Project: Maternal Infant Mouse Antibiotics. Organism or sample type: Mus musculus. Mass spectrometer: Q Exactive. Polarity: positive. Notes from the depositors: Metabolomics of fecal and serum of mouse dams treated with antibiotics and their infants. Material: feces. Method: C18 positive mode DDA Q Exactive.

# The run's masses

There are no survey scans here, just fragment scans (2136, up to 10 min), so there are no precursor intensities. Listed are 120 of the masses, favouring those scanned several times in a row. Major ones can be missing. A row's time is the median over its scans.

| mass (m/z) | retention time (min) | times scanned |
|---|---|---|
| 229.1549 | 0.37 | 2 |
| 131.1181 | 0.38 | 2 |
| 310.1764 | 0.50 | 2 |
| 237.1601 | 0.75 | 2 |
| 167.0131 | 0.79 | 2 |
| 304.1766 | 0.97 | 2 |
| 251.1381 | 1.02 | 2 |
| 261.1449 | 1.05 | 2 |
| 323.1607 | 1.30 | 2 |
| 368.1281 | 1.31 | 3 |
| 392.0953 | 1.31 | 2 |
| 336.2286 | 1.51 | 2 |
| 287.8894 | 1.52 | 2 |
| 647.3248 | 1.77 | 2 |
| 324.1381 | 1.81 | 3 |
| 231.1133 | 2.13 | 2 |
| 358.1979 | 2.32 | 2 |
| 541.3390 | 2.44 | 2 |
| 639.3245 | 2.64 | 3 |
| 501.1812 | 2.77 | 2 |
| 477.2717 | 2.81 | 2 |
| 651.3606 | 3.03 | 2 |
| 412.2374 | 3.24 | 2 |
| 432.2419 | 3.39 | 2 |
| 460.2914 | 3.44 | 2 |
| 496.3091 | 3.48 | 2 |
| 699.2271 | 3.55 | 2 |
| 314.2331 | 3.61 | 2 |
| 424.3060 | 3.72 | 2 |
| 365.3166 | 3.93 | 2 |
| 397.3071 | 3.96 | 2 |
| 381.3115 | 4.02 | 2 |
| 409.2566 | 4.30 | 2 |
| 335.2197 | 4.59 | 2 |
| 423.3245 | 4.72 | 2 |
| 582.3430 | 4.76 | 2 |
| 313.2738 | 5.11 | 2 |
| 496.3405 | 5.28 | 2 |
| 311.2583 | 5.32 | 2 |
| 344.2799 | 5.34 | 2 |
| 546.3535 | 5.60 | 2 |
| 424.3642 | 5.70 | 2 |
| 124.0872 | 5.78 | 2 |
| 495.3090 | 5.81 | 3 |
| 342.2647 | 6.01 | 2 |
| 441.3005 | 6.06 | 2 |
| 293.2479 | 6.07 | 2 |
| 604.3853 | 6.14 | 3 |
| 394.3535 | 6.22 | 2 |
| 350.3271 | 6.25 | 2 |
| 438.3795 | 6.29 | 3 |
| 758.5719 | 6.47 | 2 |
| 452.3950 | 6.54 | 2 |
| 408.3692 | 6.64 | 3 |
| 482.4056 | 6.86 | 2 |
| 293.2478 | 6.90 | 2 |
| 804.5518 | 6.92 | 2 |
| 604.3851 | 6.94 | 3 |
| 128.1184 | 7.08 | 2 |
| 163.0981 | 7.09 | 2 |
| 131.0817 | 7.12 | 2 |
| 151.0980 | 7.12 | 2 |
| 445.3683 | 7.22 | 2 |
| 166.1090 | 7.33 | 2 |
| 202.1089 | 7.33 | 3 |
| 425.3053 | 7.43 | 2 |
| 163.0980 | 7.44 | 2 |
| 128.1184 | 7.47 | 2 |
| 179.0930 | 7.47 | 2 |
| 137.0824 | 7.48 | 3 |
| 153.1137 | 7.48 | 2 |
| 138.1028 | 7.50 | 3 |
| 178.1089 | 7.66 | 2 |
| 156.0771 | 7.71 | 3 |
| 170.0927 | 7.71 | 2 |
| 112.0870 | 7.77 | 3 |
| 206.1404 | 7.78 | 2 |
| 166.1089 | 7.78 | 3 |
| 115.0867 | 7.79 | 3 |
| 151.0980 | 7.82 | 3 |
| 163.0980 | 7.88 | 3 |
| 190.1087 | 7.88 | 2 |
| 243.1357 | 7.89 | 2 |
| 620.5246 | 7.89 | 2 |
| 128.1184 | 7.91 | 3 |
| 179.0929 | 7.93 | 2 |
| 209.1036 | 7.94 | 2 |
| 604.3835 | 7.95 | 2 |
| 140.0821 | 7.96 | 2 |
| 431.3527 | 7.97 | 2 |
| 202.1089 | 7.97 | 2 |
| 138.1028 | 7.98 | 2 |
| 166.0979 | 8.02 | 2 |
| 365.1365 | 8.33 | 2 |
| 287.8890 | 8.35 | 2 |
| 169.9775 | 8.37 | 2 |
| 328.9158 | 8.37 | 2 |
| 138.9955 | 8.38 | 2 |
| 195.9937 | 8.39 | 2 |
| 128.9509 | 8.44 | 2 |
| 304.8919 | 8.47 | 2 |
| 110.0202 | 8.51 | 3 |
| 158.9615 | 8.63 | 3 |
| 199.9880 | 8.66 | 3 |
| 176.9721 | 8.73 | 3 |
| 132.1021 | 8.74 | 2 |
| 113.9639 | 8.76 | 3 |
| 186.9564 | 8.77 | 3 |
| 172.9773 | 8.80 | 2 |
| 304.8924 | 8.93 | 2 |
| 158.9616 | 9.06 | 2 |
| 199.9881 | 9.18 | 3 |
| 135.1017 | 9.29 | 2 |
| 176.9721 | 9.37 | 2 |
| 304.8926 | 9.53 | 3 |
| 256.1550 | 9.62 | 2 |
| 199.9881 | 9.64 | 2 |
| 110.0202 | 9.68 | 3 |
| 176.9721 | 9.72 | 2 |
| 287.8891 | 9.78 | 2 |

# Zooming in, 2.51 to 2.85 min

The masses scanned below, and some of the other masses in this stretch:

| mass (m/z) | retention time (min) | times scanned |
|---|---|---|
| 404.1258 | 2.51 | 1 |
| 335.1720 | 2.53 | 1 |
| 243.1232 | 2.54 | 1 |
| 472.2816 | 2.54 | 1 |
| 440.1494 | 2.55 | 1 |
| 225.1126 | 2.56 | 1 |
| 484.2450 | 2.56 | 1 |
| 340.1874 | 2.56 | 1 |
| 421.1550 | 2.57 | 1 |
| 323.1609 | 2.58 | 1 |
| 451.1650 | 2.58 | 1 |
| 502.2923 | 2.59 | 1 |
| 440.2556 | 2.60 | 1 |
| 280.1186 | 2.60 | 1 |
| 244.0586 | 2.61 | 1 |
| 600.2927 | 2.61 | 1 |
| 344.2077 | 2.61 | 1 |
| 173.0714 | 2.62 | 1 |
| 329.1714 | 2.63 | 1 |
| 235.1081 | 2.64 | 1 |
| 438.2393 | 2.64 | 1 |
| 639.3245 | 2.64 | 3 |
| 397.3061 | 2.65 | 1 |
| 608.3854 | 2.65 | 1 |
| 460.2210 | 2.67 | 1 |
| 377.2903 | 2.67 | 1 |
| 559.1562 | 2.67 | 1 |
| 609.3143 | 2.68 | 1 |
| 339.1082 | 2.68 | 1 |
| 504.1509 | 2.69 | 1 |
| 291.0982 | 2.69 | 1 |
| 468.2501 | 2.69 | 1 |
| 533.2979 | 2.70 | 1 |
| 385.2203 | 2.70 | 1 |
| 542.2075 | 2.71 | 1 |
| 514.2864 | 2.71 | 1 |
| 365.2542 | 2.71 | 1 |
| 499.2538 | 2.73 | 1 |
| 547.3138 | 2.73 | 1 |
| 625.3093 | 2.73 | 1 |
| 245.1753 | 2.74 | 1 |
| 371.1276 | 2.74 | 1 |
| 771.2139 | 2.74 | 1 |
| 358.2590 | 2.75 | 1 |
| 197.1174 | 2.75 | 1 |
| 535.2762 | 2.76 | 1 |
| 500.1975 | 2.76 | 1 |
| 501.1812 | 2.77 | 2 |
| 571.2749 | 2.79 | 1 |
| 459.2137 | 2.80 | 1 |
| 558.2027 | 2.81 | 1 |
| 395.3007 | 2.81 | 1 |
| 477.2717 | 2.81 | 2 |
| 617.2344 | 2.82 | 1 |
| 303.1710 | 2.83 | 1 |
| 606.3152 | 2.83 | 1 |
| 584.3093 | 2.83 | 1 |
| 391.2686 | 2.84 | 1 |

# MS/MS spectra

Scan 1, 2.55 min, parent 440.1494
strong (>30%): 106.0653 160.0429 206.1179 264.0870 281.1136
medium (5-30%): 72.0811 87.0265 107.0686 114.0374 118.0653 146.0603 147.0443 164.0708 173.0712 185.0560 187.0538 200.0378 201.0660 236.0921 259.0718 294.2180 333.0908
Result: Ion C19H26N3O7S+, likely [M+H]+ of C19H25N3O7S; structure open. (p = 0.76).
Peak assignments:
  72.0811 C4H10N+
  87.0265 C4H7S+
  106.0653 C7H8N+
  114.0374 C5H8NS+
  118.0653 C8H8N+
  146.0603 C9H8NO+
  147.0443 C9H7O2+
  160.0429 C6H10NO2S+
  164.0708 C9H10NO2+
  173.0712 C10H9N2O+
  185.0560 C7H9N2O4+
  200.0378 C8H10NO3S+
  201.0660 C11H9N2O2+
  206.1179 C12H16NO2+
  236.0921 C12H14NO4+
  259.0718 C13H11N2O4+ loss of C6H15NO3S
  264.0870 C13H14NO5+ loss of C6H12N2O2S
  281.1136 C13H17N2O5+ loss of C6H9NO2S
  333.0908 C16H17N2O4S+ loss of C3H9NO3

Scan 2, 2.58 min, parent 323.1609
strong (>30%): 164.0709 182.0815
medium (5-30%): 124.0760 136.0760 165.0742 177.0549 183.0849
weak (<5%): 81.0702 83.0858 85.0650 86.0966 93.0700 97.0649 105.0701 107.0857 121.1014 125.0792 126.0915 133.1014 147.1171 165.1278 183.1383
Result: Tentative composition C16H23N2O5+. (p = 0.51).
Peak assignments:
  124.0760 C7H10NO+ loss of C9H13NO4
  136.0760 C8H10NO+ loss of C8H13NO4
  147.1171 C11H15+ loss of C5H8N2O5
  164.0709 C9H10NO2+ loss of C7H13NO3
  177.0549 C10H9O3+ loss of C6H14N2O2
  182.0815 C9H12NO3+ loss of C7H11NO2

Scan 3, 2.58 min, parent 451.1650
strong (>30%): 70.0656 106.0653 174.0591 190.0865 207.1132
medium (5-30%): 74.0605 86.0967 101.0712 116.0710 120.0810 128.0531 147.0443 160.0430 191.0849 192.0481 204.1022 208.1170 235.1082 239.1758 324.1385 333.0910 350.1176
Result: Tentatively CC(O)C(N)C(=O)NC(C(=O)NC1C(=O)N2C1SC(C)(C)C2C(=O)O)c1ccccc1 or a related isomer (C20H26N4O6S, [M+H]+). (p = 0.61). Class: Peptidomimetics.
Peak assignments:
  70.0656 C4H8N+
  74.0605 C3H8NO+
  86.0967 C5H12N+
  101.0712 C4H9N2O+
  106.0653 C7H8N+
  116.0710 C5H10NO2+
  120.0810 C8H10N+
  128.0531 C6H10NS+
  147.0443 C9H7O2+
  160.0430 C6H10NO2S+
  174.0591 C7H12NO2S+
  190.0865 C11H12NO2+
  192.0481 C10H10NOS+
  204.1022 C12H14NO2+
  207.1132 C11H15N2O2+
  235.1082 C12H15N2O3+
  239.1758 C13H23N2O2+
  324.1385 C15H22N3O3S+ loss of C5H5NO3
  333.0910 C16H17N2O4S+ loss of C4H10N2O2
  350.1176 C16H20N3O4S+ loss of C4H7NO2

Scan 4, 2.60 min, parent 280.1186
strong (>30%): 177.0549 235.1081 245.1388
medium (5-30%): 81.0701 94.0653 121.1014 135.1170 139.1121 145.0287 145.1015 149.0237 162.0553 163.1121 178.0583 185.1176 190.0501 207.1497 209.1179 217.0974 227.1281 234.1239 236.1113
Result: Ion C14H18NO5+, likely [M+H]+ of C14H17NO5; structure open. A better scan would help confirm this. (p = 0.75).
Peak assignments:
  81.0701 C6H9+ loss of C8H9NO5
  94.0653 C6H8N+ loss of C8H10O5
  121.1014 C9H13+ loss of C5H5NO5
  135.1170 C10H15+ loss of C4H3NO5
  139.1121 C9H15O+ loss of C5H3NO4
  145.0287 C9H5O2+ loss of C5H13NO3
  145.1015 C11H13+ loss of C3H5NO5
  149.0237 C8H5O3+ loss of C6H13NO2
  162.0553 C9H8NO2+ loss of C5H10O3
  163.1121 C11H15O+ loss of C3H3NO4
  177.0549 C10H9O3+ loss of C4H9NO2
  190.0501 C10H8NO3+ loss of C4H10O2
  209.1179 C12H17O3+ loss of C2HNO2

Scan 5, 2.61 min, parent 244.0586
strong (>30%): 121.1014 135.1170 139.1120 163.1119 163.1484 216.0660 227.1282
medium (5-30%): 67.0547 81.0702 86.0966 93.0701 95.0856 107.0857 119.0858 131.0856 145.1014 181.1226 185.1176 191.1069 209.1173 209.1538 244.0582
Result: Ion formula C11H11NNaO4+; adduct and structure open. This ion alone may not settle the call. Some main peaks are unassigned, so the spectrum may be mixed.

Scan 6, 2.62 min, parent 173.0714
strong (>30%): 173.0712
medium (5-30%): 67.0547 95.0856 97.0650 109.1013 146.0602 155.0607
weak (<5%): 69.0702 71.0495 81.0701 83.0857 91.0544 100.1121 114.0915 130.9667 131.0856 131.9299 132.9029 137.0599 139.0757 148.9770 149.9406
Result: Tentative composition C10H9N2O+.

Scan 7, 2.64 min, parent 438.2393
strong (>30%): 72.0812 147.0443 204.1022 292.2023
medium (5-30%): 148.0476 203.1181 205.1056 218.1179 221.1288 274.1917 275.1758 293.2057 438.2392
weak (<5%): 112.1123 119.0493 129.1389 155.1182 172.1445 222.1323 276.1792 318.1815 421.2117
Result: Putatively Dicoumaroyl Spermidine (C25H31N3O4, [M+H]+): O=C(C=Cc1ccc(O)cc1)NCCCCNCCCNC(=O)C=Cc1ccc(O)cc1. Class: Benzenoids > Benzene and substituted derivatives.
Peak assignments:
  72.0812 C4H10N+
  119.0493 C8H7O+ (*C=Cc1ccc(O)cc1)
  129.1389 C7H17N2+
  147.0443 C9H7O2+ coumaroyl acylium
  172.1445 C8H18N3O+
  203.1181 C12H15N2O+
  204.1022 C12H14NO2+ (*CCCNC(=O)C=Cc1ccc(O)cc1)
  221.1288 C12H17N2O2+ (*NCCCNC(=O)C=Cc1ccc(O)cc1)
  274.1917 C16H24N3O+ loss of C9H8O3
  275.1758 C16H23N2O2+ loss of C9H9NO2
  292.2023 C16H26N3O2+ loss of C9H6O2
  318.1815 C17H24N3O3+ loss of C8H8O
  421.2117 C25H29N2O4+ loss of NH3
  438.2392 C25H32N3O4+ precursor

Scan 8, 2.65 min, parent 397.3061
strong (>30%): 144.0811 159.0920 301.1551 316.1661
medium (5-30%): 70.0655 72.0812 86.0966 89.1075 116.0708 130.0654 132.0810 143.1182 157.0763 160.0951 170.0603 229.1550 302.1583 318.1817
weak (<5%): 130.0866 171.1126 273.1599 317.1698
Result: Ion C22H41N2O4+, likely [M+H]+ of C22H40N2O4; structure open. A better scan would help confirm this. (p = 0.81).
Peak assignments:
  70.0655 C4H8N+
  72.0812 C4H10N+
  86.0966 C5H12N+
  89.1075 C4H13N2+
  116.0708 C5H10NO2+
  130.0654 C9H8N+
  132.0810 C9H10N+
  143.1182 C7H15N2O+
  144.0811 C10H10N+
  157.0763 C10H9N2+
  159.0920 C10H11N2+
  170.0603 C11H8NO+
  171.1126 C8H15N2O2+
  229.1550 C11H21N2O3+ loss of C11H20O

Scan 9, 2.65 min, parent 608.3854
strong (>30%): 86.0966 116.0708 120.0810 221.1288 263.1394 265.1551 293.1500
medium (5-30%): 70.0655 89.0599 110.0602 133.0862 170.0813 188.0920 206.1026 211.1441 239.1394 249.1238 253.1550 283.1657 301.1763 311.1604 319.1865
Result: Tentative composition C26H58NO14+. A better scan would help confirm this.

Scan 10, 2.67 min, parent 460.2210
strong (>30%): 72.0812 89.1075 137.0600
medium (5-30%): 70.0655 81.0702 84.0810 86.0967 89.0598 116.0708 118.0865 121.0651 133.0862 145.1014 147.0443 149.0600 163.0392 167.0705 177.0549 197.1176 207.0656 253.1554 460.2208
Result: Elutes with scan 7, and together they fit one molecule, C25H31N3O4, as [M+H]+ there and [M+Na]+ here. The ion is then C25H31N3NaO4+.
Peak assignments:
  70.0655 C4H8N+
  72.0812 C4H10N+
  81.0702 C6H9+
  84.0810 C5H10N+
  86.0967 C5H12N+
  89.1075 C4H13N2+
  116.0708 C5H10NO2+
  118.0865 C5H12NO2+
  121.0651 C8H9O+
  137.0600 C8H9O2+
  145.1014 C11H13+
  147.0443 C9H7O2+
  149.0600 C9H9O2+
  163.0392 C9H7O3+
  167.0705 C9H11O3+
  177.0549 C10H9O3+
  197.1176 C11H17O3+
  207.0656 C11H11O4+
  253.1554 C13H21N2O3+
  460.2208 C25H31N3NaO4+ precursor

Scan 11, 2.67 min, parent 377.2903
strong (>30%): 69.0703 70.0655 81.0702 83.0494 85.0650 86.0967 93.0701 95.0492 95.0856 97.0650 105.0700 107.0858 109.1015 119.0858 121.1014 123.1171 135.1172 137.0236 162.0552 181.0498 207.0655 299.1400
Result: By mass alone: 135.1172 C10H15+, 123.1171 C9H15+, 121.1014 C9H13+, 119.0858 C9H11+, 109.1015 C8H13+, 107.0858 C8H11+, 105.0700 C8H9+, 97.0650 C6H9O+, 95.0856 C7H11+, 95.0492 C6H7O+, 93.0701 C7H9+, 86.0967 C5H12N+, 85.0650 C5H9O+, 83.0494 C5H7O+, 81.0702 C6H9+, 70.0655 C4H8N+, 69.0703 C5H9+. Often a marker: 86.0967 (leucine or isoleucine immonium), 70.0655 (proline immonium); isomers are possible.

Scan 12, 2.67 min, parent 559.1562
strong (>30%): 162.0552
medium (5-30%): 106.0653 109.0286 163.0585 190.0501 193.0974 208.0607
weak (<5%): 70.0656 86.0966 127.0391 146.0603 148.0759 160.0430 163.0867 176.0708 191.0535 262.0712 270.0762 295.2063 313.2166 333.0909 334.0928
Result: By mass alone: 109.0286 C6H5O2+, 106.0653 C7H8N+.

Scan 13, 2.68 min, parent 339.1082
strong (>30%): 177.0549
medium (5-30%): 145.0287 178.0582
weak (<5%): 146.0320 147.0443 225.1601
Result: Ion C16H19O8+, likely [M+H]+ of C16H18O8; structure open. A better scan would help confirm this. (p = 0.82).
Peak assignments:
  145.0287 C9H5O2+ loss of C7H14O6
  177.0549 C10H9O3+ loss of C6H10O5

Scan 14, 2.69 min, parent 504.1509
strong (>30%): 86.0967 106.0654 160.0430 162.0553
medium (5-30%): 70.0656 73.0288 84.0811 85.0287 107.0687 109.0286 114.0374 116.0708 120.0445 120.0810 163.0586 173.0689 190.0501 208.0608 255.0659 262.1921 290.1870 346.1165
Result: Tentative composition C24H26NO11+. A better scan would help confirm this. (p = 0.79).
Peak assignments:
  70.0656 C4H8N+
  73.0288 C3H5O2+
  84.0811 C5H10N+
  85.0287 C4H5O2+
  86.0967 C5H12N+
  106.0654 C7H8N+
  109.0286 C6H5O2+
  116.0708 C5H10NO2+
  120.0445 C7H6NO+
  120.0810 C8H10N+
  162.0553 C9H8NO2+
  190.0501 C10H8NO3+
  208.0608 C10H10NO4+
  255.0659 C15H11O4+

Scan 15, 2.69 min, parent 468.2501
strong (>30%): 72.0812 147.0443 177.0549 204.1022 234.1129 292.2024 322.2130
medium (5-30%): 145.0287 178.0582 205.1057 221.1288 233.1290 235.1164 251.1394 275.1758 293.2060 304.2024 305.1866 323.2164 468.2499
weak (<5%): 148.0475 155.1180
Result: Tentatively COc1cc(C=CC(=O)NCCCCN(CCCN)C(=O)C=Cc2ccc(O)cc2)ccc1O or a related isomer (C26H33N3O5, [M+H]+). (p = 0.53). Class: Cinnamic acids and derivatives.
Peak assignments:
  72.0812 C4H10N+
  145.0287 C9H5O2+
  147.0443 C9H7O2+
  155.1180 C8H15N2O+
  177.0549 C10H9O3+
  204.1022 C12H14NO2+
  221.1288 C12H17N2O2+
  233.1290 C13H17N2O2+
  234.1129 C13H16NO3+
  251.1394 C13H19N2O3+
  275.1758 C16H23N2O2+ loss of C10H11NO3
  292.2024 C16H26N3O2+ loss of C10H8O3
  304.2024 C17H26N3O2+ loss of C9H8O3
  305.1866 C17H25N2O3+ loss of C9H9NO2
  322.2130 C17H28N3O3+ loss of C9H6O2
  468.2499 C26H34N3O5+ precursor
Structure candidates for C26H33N3O5 [M+H]+, most likely first:
  12% COc1cc(C=CC(=O)NCCCCN(CCCN)C(=O)C=Cc2ccc(O)cc2)ccc1O
  11% COc1cc(C=CC(=O)NCCCCNCCCNC(=O)C=Cc2ccc(O)cc2)ccc1O
  10% COc1cc(C=CC(=O)N(CCCCN)CCCNC(=O)C=Cc2ccc(O)cc2)ccc1O
  5% COc1cc(C=CC(=O)NCCCNCCCCNC(=O)C=Cc2ccc(O)cc2)ccc1O
  62% not listed

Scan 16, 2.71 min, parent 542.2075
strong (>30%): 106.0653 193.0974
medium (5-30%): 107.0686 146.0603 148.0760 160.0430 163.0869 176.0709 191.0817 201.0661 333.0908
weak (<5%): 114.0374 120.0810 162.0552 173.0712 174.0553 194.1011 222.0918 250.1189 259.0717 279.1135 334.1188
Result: Ion C26H32N5O6S+, likely [M+H]+ of C26H31N5O6S; structure open. (p = 0.74).
Peak assignments:
  106.0653 C7H8N+
  146.0603 C9H8NO+
  148.0760 C9H10NO+
  160.0430 C6H10NO2S+
  163.0869 C9H11N2O+
  173.0712 C10H9N2O+
  176.0709 C10H10NO2+
  191.0817 C10H11N2O2+
  193.0974 C10H13N2O2+

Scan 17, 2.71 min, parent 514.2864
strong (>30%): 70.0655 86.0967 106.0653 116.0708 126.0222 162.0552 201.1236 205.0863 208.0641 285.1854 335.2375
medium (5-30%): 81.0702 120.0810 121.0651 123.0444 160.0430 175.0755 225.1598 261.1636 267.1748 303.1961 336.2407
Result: By mass alone: 123.0444 C7H7O2+, 121.0651 C8H9O+, 120.0810 C8H10N+, 116.0708 C5H10NO2+, 106.0653 C7H8N+, 86.0967 C5H12N+, 81.0702 C6H9+, 70.0655 C4H8N+. Often a marker: 120.0810 (phenylalanine immonium), 86.0967 (leucine or isoleucine immonium), 70.0655 (proline immonium); isomers are possible.

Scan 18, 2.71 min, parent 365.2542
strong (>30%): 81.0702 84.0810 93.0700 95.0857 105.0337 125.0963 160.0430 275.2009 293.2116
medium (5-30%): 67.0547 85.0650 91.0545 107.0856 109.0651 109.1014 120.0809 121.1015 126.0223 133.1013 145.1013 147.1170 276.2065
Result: By mass alone: 147.1170 C11H15+, 145.1013 C11H13+, 133.1013 C10H13+, 125.0963 C8H13O+, 121.1015 C9H13+, 120.0809 C8H10N+, 109.1014 C8H13+, 109.0651 C7H9O+, 107.0856 C8H11+, 95.0857 C7H11+, 93.0700 C7H9+, 91.0545 C7H7+, 85.0650 C5H9O+, 84.0810 C5H10N+, 81.0702 C6H9+, 67.0547 C5H7+. Often a marker: 120.0809 (phenylalanine immonium), 91.0545 (benzyl or tropylium), 84.0810 (lysine or pipecolate immonium); isomers are possible.

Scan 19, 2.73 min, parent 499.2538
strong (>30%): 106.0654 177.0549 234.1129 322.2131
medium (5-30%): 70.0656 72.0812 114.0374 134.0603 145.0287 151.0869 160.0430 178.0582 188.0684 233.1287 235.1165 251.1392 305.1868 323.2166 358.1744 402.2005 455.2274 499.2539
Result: Ion C24H36N4NaO6+, likely [M+Na]+ of C24H36N4O6; structure open. A better scan would help confirm this. (p = 0.86).
Peak assignments:
  70.0656 C4H8N+
  72.0812 C4H10N+
  106.0654 C7H8N+
  134.0603 C8H8NO+
  145.0287 C9H5O2+
  151.0869 C8H11N2O+
  177.0549 C10H9O3+
  188.0684 C9H11NNaO2+
  233.1287 C13H17N2O2+
  234.1129 C13H16NO3+
  251.1392 C13H19N2O3+
  305.1868 C17H25N2O3+ loss of C7H11N2NaO3
  322.2131 C17H28N3O3+ loss of C7H8NNaO3
  358.1744 C17H25N3NaO4+ loss of C7H11NO2
  402.2005 C19H29N3NaO5+ loss of C5H7NO
  455.2274 C22H32N4NaO5+ loss of C2H4O
  499.2539 C24H36N4NaO6+ precursor
Structure candidates for C24H36N4O6 [M+Na]+, most likely first:
  7% CCC(C)C(NC(=O)C(N)C(C)O)C(=O)NC(Cc1ccccc1)C(=O)N1CCCC1C(=O)O (in silico)
  4% CC(C)CC(NC(=O)C(N)C(C)O)C(=O)NC(Cc1ccccc1)C(=O)N1CCCC1C(=O)O (in silico)
  89% not listed

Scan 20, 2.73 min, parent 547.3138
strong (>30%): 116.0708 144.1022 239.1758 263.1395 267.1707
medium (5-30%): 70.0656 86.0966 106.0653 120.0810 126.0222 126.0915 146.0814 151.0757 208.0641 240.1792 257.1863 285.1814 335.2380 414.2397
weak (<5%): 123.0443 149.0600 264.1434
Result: Ion C28H43N4O7+, likely [M+H]+ of C28H42N4O7; structure open. (p = 0.90).
Peak assignments:
  70.0656 C4H8N+
  86.0966 C5H12N+
  106.0653 C7H8N+
  116.0708 C5H10NO2+
  120.0810 C8H10N+
  123.0443 C7H7O2+
  126.0915 C7H12NO+
  144.1022 C7H14NO2+
  146.0814 C6H12NO3+
  149.0600 C9H9O2+
  151.0757 C9H11O2+
  239.1758 C13H23N2O2+
  257.1863 C13H25N2O3+
  263.1395 C14H19N2O3+
  267.1707 C14H23N2O3+
  285.1814 C14H25N2O4+
  335.2380 C24H31O+
  414.2397 C23H32N3O4+ loss of C5H11NO3

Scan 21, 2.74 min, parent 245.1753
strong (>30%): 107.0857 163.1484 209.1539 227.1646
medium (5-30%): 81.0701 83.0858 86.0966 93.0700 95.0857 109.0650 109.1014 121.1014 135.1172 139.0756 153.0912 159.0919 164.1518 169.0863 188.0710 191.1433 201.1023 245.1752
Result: Mass differences fit H2O to 227.1646, 2 H2O to 209.1539, 3 H2O to 191.1433. By mass alone: 159.0919 C10H11N2+, 109.1014 C8H13+, 95.0857 C7H11+, 86.0966 C5H12N+, 83.0858 C6H11+, 81.0701 C6H9+. Often a marker: 86.0966 (leucine or isoleucine immonium); isomers are possible.

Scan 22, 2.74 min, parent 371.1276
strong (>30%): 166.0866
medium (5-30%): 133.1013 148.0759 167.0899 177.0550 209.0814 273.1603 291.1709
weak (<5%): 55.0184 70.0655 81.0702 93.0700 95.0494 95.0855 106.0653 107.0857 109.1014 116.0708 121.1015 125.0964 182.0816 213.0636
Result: Tentative formulas, best first: C16H23N2O6S+, score 0.73. The first would be C16H22N2O6S as [M+H]+. Assuming C16H23N2O6S+: fragment formulas: 291.1709 C16H23N2O3+, 273.1603 C16H21N2O2+, 209.0814 C11H13O4+, 177.0550 C10H9O3+, 166.0866 C9H12NO2+, 148.0759 C9H10NO+, 133.1013 C10H13+, 81.0702 C6H9+.

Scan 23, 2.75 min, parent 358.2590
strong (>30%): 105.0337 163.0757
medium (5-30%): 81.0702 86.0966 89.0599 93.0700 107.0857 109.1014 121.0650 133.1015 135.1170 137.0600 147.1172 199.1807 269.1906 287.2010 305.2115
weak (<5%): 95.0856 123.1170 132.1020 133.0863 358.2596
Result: Tentative composition C19H36NO5+. (p = 0.89).
Peak assignments:
  81.0702 C6H9+
  93.0700 C7H9+
  95.0856 C7H11+
  105.0337 C7H5O+
  107.0857 C8H11+
  109.1014 C8H13+
  121.0650 C8H9O+
  123.1170 C9H15+
  133.1015 C10H13+
  135.1170 C10H15+
  137.0600 C8H9O2+
  147.1172 C11H15+
  163.0757 C10H11O2+
  269.1906 C19H25O+
  287.2010 C19H27O2+
  305.2115 C19H29O3+ loss of 2 H2O + NH3
  358.2596 C19H36NO5+ precursor

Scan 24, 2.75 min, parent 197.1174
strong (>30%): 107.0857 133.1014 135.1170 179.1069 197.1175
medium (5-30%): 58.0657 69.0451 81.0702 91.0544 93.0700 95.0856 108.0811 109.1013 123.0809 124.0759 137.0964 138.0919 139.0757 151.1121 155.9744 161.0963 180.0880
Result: Likely Loliolide, CC1(C)CC(O)CC2(C)OC(=O)C=C12 (C11H16O3, [M+H]+). (p = 0.80). Class: Benzofurans.
Peak assignments:
  81.0702 C6H9+ loss of C5H8O3
  91.0544 C7H7+ loss of C4H10O3
  93.0700 C7H9+ loss of C4H8O3
  95.0856 C7H11+ loss of C4H6O3
  107.0857 C8H11+ loss of C3H6O3
  109.1013 C8H13+ loss of C3H4O3
  123.0809 C8H11O+ loss of C3H6O2
  133.1014 C10H13+ loss of CH2O2 + H2O
  135.1170 C10H15+ loss of CH2O3
  137.0964 C9H13O+ loss of C2H4O2
  139.0757 C8H11O2+ loss of C3H6O
  151.1121 C10H15O+ loss of CH2O2
  161.0963 C11H13O+ loss of 2 H2O
  179.1069 C11H15O2+ loss of H2O
  197.1175 C11H17O3+ precursor
Structure candidates for C11H16O3 [M+H]+, most likely first:
  80% Loliolide, CC1(C)CC(O)CC2(C)OC(=O)C=C12
  20% not listed

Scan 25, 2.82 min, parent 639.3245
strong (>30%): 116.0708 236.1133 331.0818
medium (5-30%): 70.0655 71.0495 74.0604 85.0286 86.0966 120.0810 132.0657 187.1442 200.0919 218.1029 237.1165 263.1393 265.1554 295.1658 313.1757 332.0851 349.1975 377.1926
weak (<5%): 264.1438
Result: Ion C30H47N4O11+, likely [M+H]+ of C30H46N4O11; structure open. (p = 0.93). Class: Carboxylic acids and derivatives.
Peak assignments:
  70.0655 C4H8N+
  71.0495 C4H7O+
  74.0604 C3H8NO+
  85.0286 C4H5O2+
  86.0966 C5H12N+
  116.0708 C5H10NO2+
  120.0810 C8H10N+
  132.0657 C5H10NO3+
  187.1442 C9H19N2O2+
  200.0919 C9H14NO4+
  218.1029 C9H16NO5+
  236.1133 C9H18NO6+
  263.1393 C14H19N2O3+
  265.1554 C14H21N2O3+
  295.1658 C15H23N2O4+
  313.1757 C15H25N2O5+
  331.0818 C17H15O7+
  349.1975 C15H29N2O7+
  377.1926 C16H29N2O8+
Structure candidates for C30H46N4O11 [M+H]+, most likely first:
  9% CCC(C)C(NC(=O)C(NCC(=O)C(O)C(O)C(O)CO)C(C)O)C(=O)NC(Cc1ccccc1)C(=O)N1CCCC1C(=O)O (in silico)
  7% CC(C)CC(NC(=O)C(NCC(=O)C(O)C(O)C(O)CO)C(C)O)C(=O)NC(Cc1ccccc1)C(=O)N1CCCC1C(=O)O (in silico)
  84% not listed

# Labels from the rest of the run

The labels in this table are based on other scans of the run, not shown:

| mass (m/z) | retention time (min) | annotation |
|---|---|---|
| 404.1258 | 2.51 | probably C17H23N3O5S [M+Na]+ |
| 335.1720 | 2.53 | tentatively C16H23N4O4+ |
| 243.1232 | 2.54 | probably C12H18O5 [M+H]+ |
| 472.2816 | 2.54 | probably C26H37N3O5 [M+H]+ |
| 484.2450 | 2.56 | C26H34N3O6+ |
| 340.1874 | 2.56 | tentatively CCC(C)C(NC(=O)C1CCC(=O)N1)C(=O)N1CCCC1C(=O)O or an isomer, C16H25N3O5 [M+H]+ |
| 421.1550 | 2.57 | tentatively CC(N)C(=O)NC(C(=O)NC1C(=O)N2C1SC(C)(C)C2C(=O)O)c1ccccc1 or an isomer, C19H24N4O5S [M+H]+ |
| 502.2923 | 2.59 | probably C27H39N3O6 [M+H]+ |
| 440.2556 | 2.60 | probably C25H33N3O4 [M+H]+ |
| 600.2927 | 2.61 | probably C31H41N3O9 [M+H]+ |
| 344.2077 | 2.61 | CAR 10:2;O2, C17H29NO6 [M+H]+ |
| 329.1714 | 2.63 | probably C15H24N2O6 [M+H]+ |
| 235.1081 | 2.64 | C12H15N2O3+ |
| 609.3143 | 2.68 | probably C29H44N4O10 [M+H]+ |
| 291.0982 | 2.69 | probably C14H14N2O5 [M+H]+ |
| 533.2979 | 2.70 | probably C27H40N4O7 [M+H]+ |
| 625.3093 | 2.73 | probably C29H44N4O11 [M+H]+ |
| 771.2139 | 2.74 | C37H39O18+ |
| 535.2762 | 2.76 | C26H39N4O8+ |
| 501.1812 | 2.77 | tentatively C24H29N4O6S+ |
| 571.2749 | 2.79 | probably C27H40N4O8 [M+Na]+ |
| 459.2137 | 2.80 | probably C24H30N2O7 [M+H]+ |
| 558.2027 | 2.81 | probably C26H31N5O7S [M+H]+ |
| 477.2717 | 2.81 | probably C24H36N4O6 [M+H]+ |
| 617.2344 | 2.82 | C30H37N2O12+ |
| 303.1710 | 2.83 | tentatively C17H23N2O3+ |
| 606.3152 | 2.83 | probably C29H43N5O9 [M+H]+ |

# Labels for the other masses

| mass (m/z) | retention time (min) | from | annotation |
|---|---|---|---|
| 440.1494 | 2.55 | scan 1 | probably C19H25N3O7S [M+H]+ |
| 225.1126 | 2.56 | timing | probably [M+H-H2O]+ of the molecule that gives 243.1232 (C12H18O5) |
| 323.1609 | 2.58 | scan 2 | tentatively C16H23N2O5+ |
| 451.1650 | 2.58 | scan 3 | tentatively CC(O)C(N)C(=O)NC(C(=O)NC1C(=O)N2C1SC(C)(C)C2C(=O)O)c1ccccc1 or an isomer, C20H26N4O6S [M+H]+ |
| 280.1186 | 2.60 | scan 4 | probably C14H17NO5 [M+H]+ |
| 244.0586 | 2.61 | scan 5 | probably C11H11NNaO4+ (the spectrum may be mixed) |
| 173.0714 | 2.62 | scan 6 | tentatively C10H9N2O+ |
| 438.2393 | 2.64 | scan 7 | putatively Dicoumaroyl Spermidine, C25H31N3O4 [M+H]+ |
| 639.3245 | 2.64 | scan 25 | probably C30H46N4O11 [M+H]+ |
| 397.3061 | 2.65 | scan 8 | probably C22H40N2O4 [M+H]+ |
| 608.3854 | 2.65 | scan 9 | tentatively C26H58NO14+ |
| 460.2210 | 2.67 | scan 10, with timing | probably [M+Na]+ of the molecule that gives 438.2393 (putatively Dicoumaroyl Spermidine) |
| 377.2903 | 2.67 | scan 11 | unassigned |
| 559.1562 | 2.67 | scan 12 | unassigned |
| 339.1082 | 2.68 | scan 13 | probably C16H18O8 [M+H]+ |
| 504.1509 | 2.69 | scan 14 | tentatively C24H26NO11+ |
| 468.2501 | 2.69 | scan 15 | tentatively COc1cc(C=CC(=O)NCCCCN(CCCN)C(=O)C=Cc2ccc(O)cc2)ccc1O or an isomer, C26H33N3O5 [M+H]+ |
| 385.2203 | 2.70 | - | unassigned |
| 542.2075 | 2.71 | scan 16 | probably C26H31N5O6S [M+H]+ |
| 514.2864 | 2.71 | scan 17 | unassigned |
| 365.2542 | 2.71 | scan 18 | unassigned |
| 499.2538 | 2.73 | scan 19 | probably C24H36N4O6 [M+Na]+ |
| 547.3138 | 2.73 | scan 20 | probably C28H42N4O7 [M+H]+ |
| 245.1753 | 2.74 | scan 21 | unassigned |
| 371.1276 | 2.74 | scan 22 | unassigned |
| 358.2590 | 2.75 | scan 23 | tentatively C19H36NO5+ |
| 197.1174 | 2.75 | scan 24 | likely Loliolide, C11H16O3 [M+H]+ |
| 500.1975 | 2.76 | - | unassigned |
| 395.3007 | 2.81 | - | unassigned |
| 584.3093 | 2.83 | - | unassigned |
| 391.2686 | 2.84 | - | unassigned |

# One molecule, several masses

- At 2.54 min, 2 masses probably come from one molecule, C12H18O5: 243.1232 [M+H]+ and 225.1126 [M+H-H2O]+.
- At 2.64 min, 2 masses probably come from one molecule, putatively Dicoumaroyl Spermidine (C25H31N3O4): 438.2393 [M+H]+ and 460.2210 [M+Na]+.